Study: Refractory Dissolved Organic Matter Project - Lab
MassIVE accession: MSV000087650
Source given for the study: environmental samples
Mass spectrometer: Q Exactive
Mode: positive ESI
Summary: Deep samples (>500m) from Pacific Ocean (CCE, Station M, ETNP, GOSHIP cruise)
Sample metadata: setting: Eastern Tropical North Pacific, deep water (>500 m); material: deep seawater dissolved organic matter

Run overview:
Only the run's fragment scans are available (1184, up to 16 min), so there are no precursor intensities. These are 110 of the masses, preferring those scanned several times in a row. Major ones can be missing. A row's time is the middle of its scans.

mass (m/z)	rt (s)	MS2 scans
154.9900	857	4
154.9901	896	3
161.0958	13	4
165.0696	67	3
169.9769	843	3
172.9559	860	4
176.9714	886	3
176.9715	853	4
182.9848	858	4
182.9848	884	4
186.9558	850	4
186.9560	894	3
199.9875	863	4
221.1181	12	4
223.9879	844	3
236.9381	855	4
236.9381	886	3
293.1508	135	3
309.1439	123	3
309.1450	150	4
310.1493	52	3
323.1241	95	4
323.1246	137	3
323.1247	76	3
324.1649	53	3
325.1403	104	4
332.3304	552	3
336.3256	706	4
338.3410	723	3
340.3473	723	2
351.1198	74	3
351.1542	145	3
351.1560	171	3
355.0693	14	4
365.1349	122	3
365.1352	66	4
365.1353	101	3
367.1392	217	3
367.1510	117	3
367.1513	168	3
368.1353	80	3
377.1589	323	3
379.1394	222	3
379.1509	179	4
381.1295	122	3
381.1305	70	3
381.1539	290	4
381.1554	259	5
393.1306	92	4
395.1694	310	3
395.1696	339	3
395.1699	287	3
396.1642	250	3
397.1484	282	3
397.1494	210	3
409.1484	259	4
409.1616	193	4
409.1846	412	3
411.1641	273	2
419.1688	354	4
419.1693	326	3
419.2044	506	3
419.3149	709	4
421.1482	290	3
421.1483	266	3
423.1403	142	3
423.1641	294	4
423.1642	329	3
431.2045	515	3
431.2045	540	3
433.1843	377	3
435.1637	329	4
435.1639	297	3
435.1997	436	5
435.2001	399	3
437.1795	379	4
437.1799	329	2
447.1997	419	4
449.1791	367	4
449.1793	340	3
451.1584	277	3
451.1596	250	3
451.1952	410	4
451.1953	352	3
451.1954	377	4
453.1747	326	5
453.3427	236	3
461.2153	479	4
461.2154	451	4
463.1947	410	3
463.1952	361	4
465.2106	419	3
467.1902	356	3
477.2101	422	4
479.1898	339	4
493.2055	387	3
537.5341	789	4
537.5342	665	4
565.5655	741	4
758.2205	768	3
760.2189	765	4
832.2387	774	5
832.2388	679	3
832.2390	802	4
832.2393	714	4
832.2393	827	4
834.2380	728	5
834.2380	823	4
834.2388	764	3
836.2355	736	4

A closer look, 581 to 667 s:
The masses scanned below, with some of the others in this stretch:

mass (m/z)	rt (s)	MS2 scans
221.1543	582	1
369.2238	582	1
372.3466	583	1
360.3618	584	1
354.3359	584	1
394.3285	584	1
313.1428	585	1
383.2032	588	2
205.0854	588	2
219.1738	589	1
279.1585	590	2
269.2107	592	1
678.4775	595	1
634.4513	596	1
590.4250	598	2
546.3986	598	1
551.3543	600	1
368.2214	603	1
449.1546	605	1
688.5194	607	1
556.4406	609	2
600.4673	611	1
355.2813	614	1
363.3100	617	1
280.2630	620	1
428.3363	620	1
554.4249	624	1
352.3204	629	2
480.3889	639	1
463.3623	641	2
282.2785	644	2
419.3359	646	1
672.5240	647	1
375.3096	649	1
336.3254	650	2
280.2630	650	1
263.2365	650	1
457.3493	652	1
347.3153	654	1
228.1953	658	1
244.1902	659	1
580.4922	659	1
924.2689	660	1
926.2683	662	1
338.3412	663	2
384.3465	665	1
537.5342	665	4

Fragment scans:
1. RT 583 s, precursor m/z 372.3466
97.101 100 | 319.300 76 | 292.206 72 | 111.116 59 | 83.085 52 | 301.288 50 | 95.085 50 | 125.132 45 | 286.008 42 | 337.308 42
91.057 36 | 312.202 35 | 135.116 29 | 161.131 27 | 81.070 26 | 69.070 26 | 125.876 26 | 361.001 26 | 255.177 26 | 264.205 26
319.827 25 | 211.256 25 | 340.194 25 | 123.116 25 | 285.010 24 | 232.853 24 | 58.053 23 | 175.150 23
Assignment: Composition C22H46NO3+; not identified further.

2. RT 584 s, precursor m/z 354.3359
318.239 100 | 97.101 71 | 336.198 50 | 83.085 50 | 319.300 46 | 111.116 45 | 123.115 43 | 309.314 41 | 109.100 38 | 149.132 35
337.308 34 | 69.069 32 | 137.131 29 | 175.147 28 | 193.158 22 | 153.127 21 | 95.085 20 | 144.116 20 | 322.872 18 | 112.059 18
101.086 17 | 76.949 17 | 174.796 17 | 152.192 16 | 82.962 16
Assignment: Composition C22H44NO2+; not identified further.
Fragment ions:
  337.308: C22H41O2+
  309.314: C21H41O+
  193.158: C13H21O+
  175.147: C13H19+
  153.127: C10H17O+
  149.132: C11H17+
  137.131: C10H17+
  111.116: C8H15+
  109.100: C8H13+
  97.101: C7H13+
  95.085: C7H11+
  83.085: C6H11+
  69.069: C5H9+

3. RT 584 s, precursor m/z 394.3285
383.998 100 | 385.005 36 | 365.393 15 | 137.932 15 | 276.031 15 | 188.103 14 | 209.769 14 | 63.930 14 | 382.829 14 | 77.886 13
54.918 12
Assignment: Composition C22H45NNaO3+; not identified further. Another ion of the same compound would help confirm this.

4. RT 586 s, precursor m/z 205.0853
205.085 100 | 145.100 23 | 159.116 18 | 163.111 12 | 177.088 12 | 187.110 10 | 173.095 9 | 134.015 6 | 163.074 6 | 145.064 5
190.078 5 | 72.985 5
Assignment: Composition C12H13O3+; not identified further. This scan alone may not settle the call.

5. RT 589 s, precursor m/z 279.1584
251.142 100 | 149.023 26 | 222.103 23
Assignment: Composition C16H23O4+; not identified further. This scan alone may not settle the call.

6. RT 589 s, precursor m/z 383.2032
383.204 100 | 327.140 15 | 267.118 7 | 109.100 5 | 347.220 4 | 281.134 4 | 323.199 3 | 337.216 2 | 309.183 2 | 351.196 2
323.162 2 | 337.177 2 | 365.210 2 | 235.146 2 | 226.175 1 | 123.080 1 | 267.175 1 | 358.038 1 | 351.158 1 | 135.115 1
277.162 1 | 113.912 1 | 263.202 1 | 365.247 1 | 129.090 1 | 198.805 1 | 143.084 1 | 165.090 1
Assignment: Tentatively Tributyl citrate, CCCCOC(=O)CC(O)(CC(=O)OCCCC)C(=O)OCCCC (C18H32O7, [M+Na]+). Likely class: Carboxylic acids and derivatives.
Fragment ions:
  383.204: C18H32NaO7+ precursor
  327.140: C14H24NaO7+
  281.134: C13H22NaO5+
  267.118: C12H20NaO5+
  165.090: C10H13O2+
  129.090: C7H13O2+
  123.080: C8H11O+
  109.100: C8H13+
Structure candidates for C18H32O7 [M+Na]+, most likely first:
  Tributyl citrate, CCCCOC(=O)CC(O)(CC(=O)OCCCC)C(=O)OCCCC, p=0.61
  tris(2-methylpropyl) 2-hydroxypropane-1,2,3-tricarboxylate, CC(C)COC(=O)CC(O)(CC(=O)OCC(C)C)C(=O)OCC(C)C, p=0.04
  not listed, p=0.35

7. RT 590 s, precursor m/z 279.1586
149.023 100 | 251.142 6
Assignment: Tentatively Dibutyl phthalate, CCCCOC(=O)c1ccccc1C(=O)OCCCC or a related isomer (C16H22O4, [M+H]+). Likely class: Benzene and substituted derivatives.
Fragment ions:
  149.023: C8H5O3+

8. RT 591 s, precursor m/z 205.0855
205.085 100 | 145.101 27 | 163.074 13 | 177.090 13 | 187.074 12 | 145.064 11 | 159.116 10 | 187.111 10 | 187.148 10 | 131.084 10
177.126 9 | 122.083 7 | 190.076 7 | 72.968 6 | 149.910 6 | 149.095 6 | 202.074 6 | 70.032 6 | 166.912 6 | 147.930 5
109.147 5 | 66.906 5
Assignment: Composition C12H13O3+; not identified further. May be an in-source fragment.

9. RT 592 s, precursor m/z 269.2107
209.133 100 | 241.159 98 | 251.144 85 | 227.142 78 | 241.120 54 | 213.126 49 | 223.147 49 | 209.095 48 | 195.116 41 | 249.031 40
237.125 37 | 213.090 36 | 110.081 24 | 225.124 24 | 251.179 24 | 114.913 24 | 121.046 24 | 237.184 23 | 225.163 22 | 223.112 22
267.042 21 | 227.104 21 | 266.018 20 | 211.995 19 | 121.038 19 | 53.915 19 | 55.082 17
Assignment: Composition C16H29O3+; not identified further. This scan alone may not settle the call.

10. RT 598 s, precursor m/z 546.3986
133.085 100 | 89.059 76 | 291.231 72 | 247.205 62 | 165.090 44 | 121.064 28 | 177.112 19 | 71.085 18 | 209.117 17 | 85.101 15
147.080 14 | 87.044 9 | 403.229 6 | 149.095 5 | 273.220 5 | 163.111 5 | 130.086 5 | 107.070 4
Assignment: Tentatively CCCCCCCCCc1ccc(OCCOCCOCCOCCOCCOCCOCCO)cc1 or a related isomer (C29H52O8, [M+NH4]+). Likely class: Benzene and substituted derivatives.
Fragment ions:
  291.231: C19H31O2+
  273.220: C19H29O+
  247.205: C17H27O+
  209.117: C12H17O3+
  165.090: C10H13O2+
  163.111: C11H15O+
  149.095: C10H13O+
  147.080: C10H11O+
  121.064: C8H9O+
  107.070: C4H11O3+
  87.044: C4H7O2+
  85.101: C6H13+
  71.085: C5H11+
Structure candidates for C29H52O8 [M+NH4]+, most likely first:
  CCCCCCCCCc1ccc(OCCOCCOCCOCCOCCOCCOCCO)cc1, p=0.22
  CCCCCCC(C)(C)c1ccc(OCCOCCOCCOCCOCCOCCOCCO)cc1, p=0.18
  not listed, p=0.60

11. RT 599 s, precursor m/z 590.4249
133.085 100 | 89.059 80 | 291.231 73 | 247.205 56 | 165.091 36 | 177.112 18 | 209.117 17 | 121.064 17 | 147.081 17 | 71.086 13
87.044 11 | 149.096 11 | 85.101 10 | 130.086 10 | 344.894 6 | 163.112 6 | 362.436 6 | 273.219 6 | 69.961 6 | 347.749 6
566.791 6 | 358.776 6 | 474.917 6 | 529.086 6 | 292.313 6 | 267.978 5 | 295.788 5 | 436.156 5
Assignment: Tentatively CCCCCCCCCc1ccc(OCCOCCOCCOCCOCCOCCOCCOCCO)cc1 or a related isomer (C31H56O9, [M+NH4]+).
Fragment ions:
  291.231: C19H31O2+
  273.219: C19H29O+
  247.205: C17H27O+
  209.117: C12H17O3+
  165.091: C10H13O2+
  163.112: C11H15O+
  149.096: C10H13O+
  147.081: C10H11O+
  121.064: C8H9O+
  87.044: C4H7O2+
  85.101: C6H13+
  71.086: C5H11+
Structure candidates for C31H56O9 [M+NH4]+, most likely first:
  CCCCCCCCCc1ccc(OCCOCCOCCOCCOCCOCCOCCOCCO)cc1, p=0.30
  CCCCCCC(C)(C)c1ccc(OCCOCCOCCOCCOCCOCCOCCOCCO)cc1, p=0.20
  not listed, p=0.50

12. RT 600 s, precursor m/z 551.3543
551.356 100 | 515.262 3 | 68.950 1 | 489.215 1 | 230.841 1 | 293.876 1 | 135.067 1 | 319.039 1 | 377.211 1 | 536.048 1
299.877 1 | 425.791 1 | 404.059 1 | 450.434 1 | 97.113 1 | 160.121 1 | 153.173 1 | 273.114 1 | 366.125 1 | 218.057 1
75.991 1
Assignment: Comes out with scan 10, and together they fit one molecule, C29H52O8, as [M+NH4]+ there and [M+Na]+ here. So this ion is probably C29H52NaO8+.

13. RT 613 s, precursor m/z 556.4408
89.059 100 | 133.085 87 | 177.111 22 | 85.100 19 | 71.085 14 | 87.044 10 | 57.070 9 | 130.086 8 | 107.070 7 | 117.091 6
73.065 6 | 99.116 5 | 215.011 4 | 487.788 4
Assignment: Likely Octaethylene glycol monododecyl ether, CCCCCCCCCCCCOCCOCCOCCOCCOCCOCCOCCOCCO or a close isomer (C28H58O9, [M+NH4]+). Likely class: Organooxygen compounds.
Fragment ions:
  177.111: C8H17O4+
  133.085: C6H13O3+
  117.091: C6H13O2+
  107.070: C4H11O3+
  99.116: C7H15+
  89.059: C4H9O2+
  87.044: C4H7O2+
  85.100: C6H13+
  73.065: C4H9O+
  71.085: C5H11+
  57.070: C4H9+

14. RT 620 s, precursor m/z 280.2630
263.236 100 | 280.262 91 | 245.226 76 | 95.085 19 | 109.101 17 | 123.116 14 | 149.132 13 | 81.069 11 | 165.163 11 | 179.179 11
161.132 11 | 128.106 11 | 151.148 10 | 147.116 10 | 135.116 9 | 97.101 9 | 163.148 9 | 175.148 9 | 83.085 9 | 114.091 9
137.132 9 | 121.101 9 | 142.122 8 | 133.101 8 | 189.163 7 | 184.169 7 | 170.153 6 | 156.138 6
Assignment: Probably FA 18:2 amide, C18H33NO, as [M+H]+.
Fragment ions:
  280.262: C18H34NO+ precursor
  263.236: C18H31O+
  245.226: C18H29+
  184.169: C11H22NO+
  179.179: C13H23+
  170.153: C10H20NO+
  165.163: C12H21+
  163.148: C12H19+
  156.138: C9H18NO+
  151.148: C11H19+
  149.132: C11H17+
  147.116: C11H15+
  142.122: C8H16NO+
  137.132: C10H17+
  135.116: C10H15+
  133.101: C10H13+
  128.106: C7H14NO+
  123.116: C9H15+
  121.101: C9H13+
  114.091: C6H12NO+
  109.101: C8H13+
  97.101: C7H13+
  95.085: C7H11+
  83.085: C6H11+
  81.069: C6H9+

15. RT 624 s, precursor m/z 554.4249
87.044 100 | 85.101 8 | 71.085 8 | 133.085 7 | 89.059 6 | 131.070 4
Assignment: Tentatively CCCCCCCCCCCCOCCOCCOCCOCCOCCOCCOCCOC(C)=O or a related isomer (C28H56O9, [M+NH4]+). Likely class: Carboxylic acids and derivatives.
Fragment ions:
  133.085: C6H13O3+
  131.070: C6H11O3+
  89.059: C4H9O2+
  87.044: C4H7O2+
  85.101: C6H13+
  71.085: C5H11+

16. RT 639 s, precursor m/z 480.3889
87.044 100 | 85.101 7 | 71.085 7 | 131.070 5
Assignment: Tentative formulas, best first: C25H54NO7+, score 0.76. If C25H54NO7+: fragment formulas: 131.070 C6H11O3+, 87.044 C4H7O2+, 85.101 C6H13+, 71.085 C5H11+. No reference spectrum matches.

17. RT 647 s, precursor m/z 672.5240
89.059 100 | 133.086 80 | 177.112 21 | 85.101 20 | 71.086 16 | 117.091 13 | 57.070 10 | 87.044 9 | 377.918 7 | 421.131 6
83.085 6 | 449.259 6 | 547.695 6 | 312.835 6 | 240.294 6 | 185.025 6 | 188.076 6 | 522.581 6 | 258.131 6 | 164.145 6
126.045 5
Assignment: Tentatively CCCCCCCCCCCCCCOCCOCCOCCOCCOCCOCCOCCOCCOCCOCCO or a related isomer (C34H70O11, [M+NH4]+).
Fragment ions:
  177.112: C8H17O4+
  133.086: C6H13O3+
  117.091: C6H13O2+
  89.059: C4H9O2+
  87.044: C4H7O2+
  85.101: C6H13+
  83.085: C6H11+
  71.086: C5H11+
  57.070: C4H9+

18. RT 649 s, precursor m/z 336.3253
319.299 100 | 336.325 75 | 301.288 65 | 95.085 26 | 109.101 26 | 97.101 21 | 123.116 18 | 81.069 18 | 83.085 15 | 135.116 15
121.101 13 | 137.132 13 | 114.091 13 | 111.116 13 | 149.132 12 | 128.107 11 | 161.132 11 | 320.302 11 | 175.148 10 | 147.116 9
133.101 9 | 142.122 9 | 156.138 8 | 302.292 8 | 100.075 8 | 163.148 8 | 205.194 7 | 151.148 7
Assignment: A weak lead: FA 22:2 amide, C22H41NO, [M+H]+.
Fragment ions:
  336.325: C22H42NO+ precursor
  319.299: C22H39O+
  301.288: C22H37+
  205.194: C15H25+
  175.148: C13H19+
  163.148: C12H19+
  161.132: C12H17+
  156.138: C9H18NO+
  151.148: C11H19+
  149.132: C11H17+
  147.116: C11H15+
  142.122: C8H16NO+
  137.132: C10H17+
  135.116: C10H15+
  133.101: C10H13+
  128.107: C7H14NO+
  123.116: C9H15+
  121.101: C9H13+
  114.091: C6H12NO+
  111.116: C8H15+
  109.101: C8H13+
  100.075: C5H10NO+
  97.101: C7H13+
  95.085: C7H11+
  83.085: C6H11+
  81.069: C6H9+

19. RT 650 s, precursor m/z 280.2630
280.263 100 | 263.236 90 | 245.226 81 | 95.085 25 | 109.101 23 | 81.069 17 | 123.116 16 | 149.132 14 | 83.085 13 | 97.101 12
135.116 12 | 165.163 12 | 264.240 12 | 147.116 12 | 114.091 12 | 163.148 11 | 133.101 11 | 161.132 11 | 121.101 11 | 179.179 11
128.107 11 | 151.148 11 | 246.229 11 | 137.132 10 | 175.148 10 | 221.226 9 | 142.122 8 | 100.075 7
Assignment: A weak lead: FA 18:2 amide, C18H33NO, [M+H]+.
Fragment ions:
  280.263: C18H34NO+ precursor
  263.236: C18H31O+
  245.226: C18H29+
  221.226: C16H29+
  179.179: C13H23+
  165.163: C12H21+
  163.148: C12H19+
  151.148: C11H19+
  149.132: C11H17+
  147.116: C11H15+
  142.122: C8H16NO+
  137.132: C10H17+
  135.116: C10H15+
  133.101: C10H13+
  128.107: C7H14NO+
  123.116: C9H15+
  121.101: C9H13+
  114.091: C6H12NO+
  109.101: C8H13+
  100.075: C5H10NO+
  97.101: C7H13+
  95.085: C7H11+
  83.085: C6H11+
  81.069: C6H9+

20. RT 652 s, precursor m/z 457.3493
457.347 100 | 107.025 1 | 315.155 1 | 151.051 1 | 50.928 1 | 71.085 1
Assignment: Tentative composition C24H50NaO6+. Another ion of the same compound would help confirm this.

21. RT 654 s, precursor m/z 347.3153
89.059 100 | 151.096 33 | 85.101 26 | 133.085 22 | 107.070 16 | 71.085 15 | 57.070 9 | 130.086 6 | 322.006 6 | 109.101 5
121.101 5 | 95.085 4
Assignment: Likely 2-[2-(2-tetradecoxyethoxy)ethoxy]ethanol, CCCCCCCCCCCCCCOCCOCCOCCO or a close isomer (C20H42O4, [M+H]+). Likely class: Organooxygen compounds.
Fragment ions:
  151.096: C6H15O4+
  121.101: C9H13+
  109.101: C8H13+
  107.070: C4H11O3+
  95.085: C7H11+
  85.101: C6H13+
  71.085: C5H11+
  57.070: C4H9+

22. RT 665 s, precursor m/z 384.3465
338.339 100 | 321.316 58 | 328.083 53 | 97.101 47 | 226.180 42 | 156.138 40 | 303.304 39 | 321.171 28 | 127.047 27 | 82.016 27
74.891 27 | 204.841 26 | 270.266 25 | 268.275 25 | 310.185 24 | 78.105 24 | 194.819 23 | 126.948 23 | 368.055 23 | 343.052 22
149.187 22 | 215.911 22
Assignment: C23H46NO3+; most likely C23H45NO3 as [M+H]+. No structure assigned.

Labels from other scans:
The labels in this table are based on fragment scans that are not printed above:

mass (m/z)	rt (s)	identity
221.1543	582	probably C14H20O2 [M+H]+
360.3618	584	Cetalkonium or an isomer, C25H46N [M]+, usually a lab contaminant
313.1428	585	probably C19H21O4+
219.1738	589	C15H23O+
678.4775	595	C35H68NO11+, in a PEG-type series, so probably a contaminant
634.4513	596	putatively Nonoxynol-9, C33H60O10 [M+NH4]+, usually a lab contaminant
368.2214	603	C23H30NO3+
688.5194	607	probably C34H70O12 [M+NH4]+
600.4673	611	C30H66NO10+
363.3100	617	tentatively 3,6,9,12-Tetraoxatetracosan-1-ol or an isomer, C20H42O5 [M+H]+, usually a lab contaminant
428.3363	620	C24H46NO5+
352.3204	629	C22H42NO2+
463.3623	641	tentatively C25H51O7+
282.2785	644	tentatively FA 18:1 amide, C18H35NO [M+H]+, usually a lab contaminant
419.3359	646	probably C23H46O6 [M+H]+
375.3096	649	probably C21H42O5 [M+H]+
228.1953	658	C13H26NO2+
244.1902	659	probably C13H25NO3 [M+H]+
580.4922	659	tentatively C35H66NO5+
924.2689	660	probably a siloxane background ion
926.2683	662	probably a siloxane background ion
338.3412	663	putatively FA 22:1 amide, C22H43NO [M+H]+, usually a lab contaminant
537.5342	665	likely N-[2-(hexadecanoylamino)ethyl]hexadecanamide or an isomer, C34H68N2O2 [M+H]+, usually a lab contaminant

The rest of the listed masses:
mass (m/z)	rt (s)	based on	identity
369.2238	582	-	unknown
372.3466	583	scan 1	probably C22H46NO3+
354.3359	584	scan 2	C22H44NO2+
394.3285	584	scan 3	probably C22H45NNaO3+
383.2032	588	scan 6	tentatively Tributyl citrate, C18H32O7 [M+Na]+, usually a lab contaminant
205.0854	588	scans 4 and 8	probably C12H13O3+
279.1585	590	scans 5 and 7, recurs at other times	tentatively Dibutyl phthalate or an isomer, C16H22O4 [M+H]+, usually a lab contaminant (perhaps background, or a peak's tail)
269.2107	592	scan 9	probably C16H29O3+
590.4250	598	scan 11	tentatively CCCCCCCCCc1ccc(OCCOCCOCCOCCOCCOCCOCCOCCO)cc1 or an isomer, C31H56O9 [M+NH4]+, usually a lab contaminant
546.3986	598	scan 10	tentatively CCCCCCCCCc1ccc(OCCOCCOCCOCCOCCOCCOCCO)cc1 or an isomer, C29H52O8 [M+NH4]+, usually a lab contaminant
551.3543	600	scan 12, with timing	probably [M+Na]+ of the molecule that gives 546.3986 (tentatively CCCCCCCCCc1ccc(OCCOCCOCCOCCOCCOCCOCCO)cc1 or an isomer), usually a lab contaminant
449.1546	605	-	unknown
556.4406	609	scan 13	likely Octaethylene glycol monododecyl ether or an isomer, C28H58O9 [M+NH4]+, usually a lab contaminant
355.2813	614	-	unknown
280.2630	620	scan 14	likely FA 18:2 amide, C18H33NO [M+H]+
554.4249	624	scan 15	tentatively CCCCCCCCCCCCOCCOCCOCCOCCOCCOCCOCCOC(C)=O or an isomer, C28H56O9 [M+NH4]+, usually a lab contaminant
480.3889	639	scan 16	unknown
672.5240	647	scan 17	tentatively CCCCCCCCCCCCCCOCCOCCOCCOCCOCCOCCOCCOCCOCCOCCO or an isomer, C34H70O11 [M+NH4]+, usually a lab contaminant
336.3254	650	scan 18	tentatively FA 22:2 amide, C22H41NO [M+H]+, usually a lab contaminant
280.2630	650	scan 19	tentatively FA 18:2 amide, C18H33NO [M+H]+, usually a lab contaminant
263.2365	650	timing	probably [M+H-NH3]+ of the molecule that gives 280.2630 (tentatively FA 18:2 amide), usually a lab contaminant
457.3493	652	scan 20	tentatively C24H50NaO6+
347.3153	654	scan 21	likely 2-[2-(2-tetradecoxyethoxy)ethoxy]ethanol or an isomer, C20H42O4 [M+H]+, usually a lab contaminant
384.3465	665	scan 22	probably C23H45NO3 [M+H]+

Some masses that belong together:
- At 598 s, 2 masses probably come from one molecule, tentatively CCCCCCCCCc1ccc(OCCOCCOCCOCCOCCOCCOCCO)cc1 or an isomer (C29H52O8), usually a lab contaminant: 546.3986 [M+NH4]+ and 551.3543 [M+Na]+.
- At 650 s, 2 masses probably come from one molecule, tentatively FA 18:2 amide (C18H33NO), usually a lab contaminant: 280.2630 [M+H]+ and 263.2365 [M+H-NH3]+.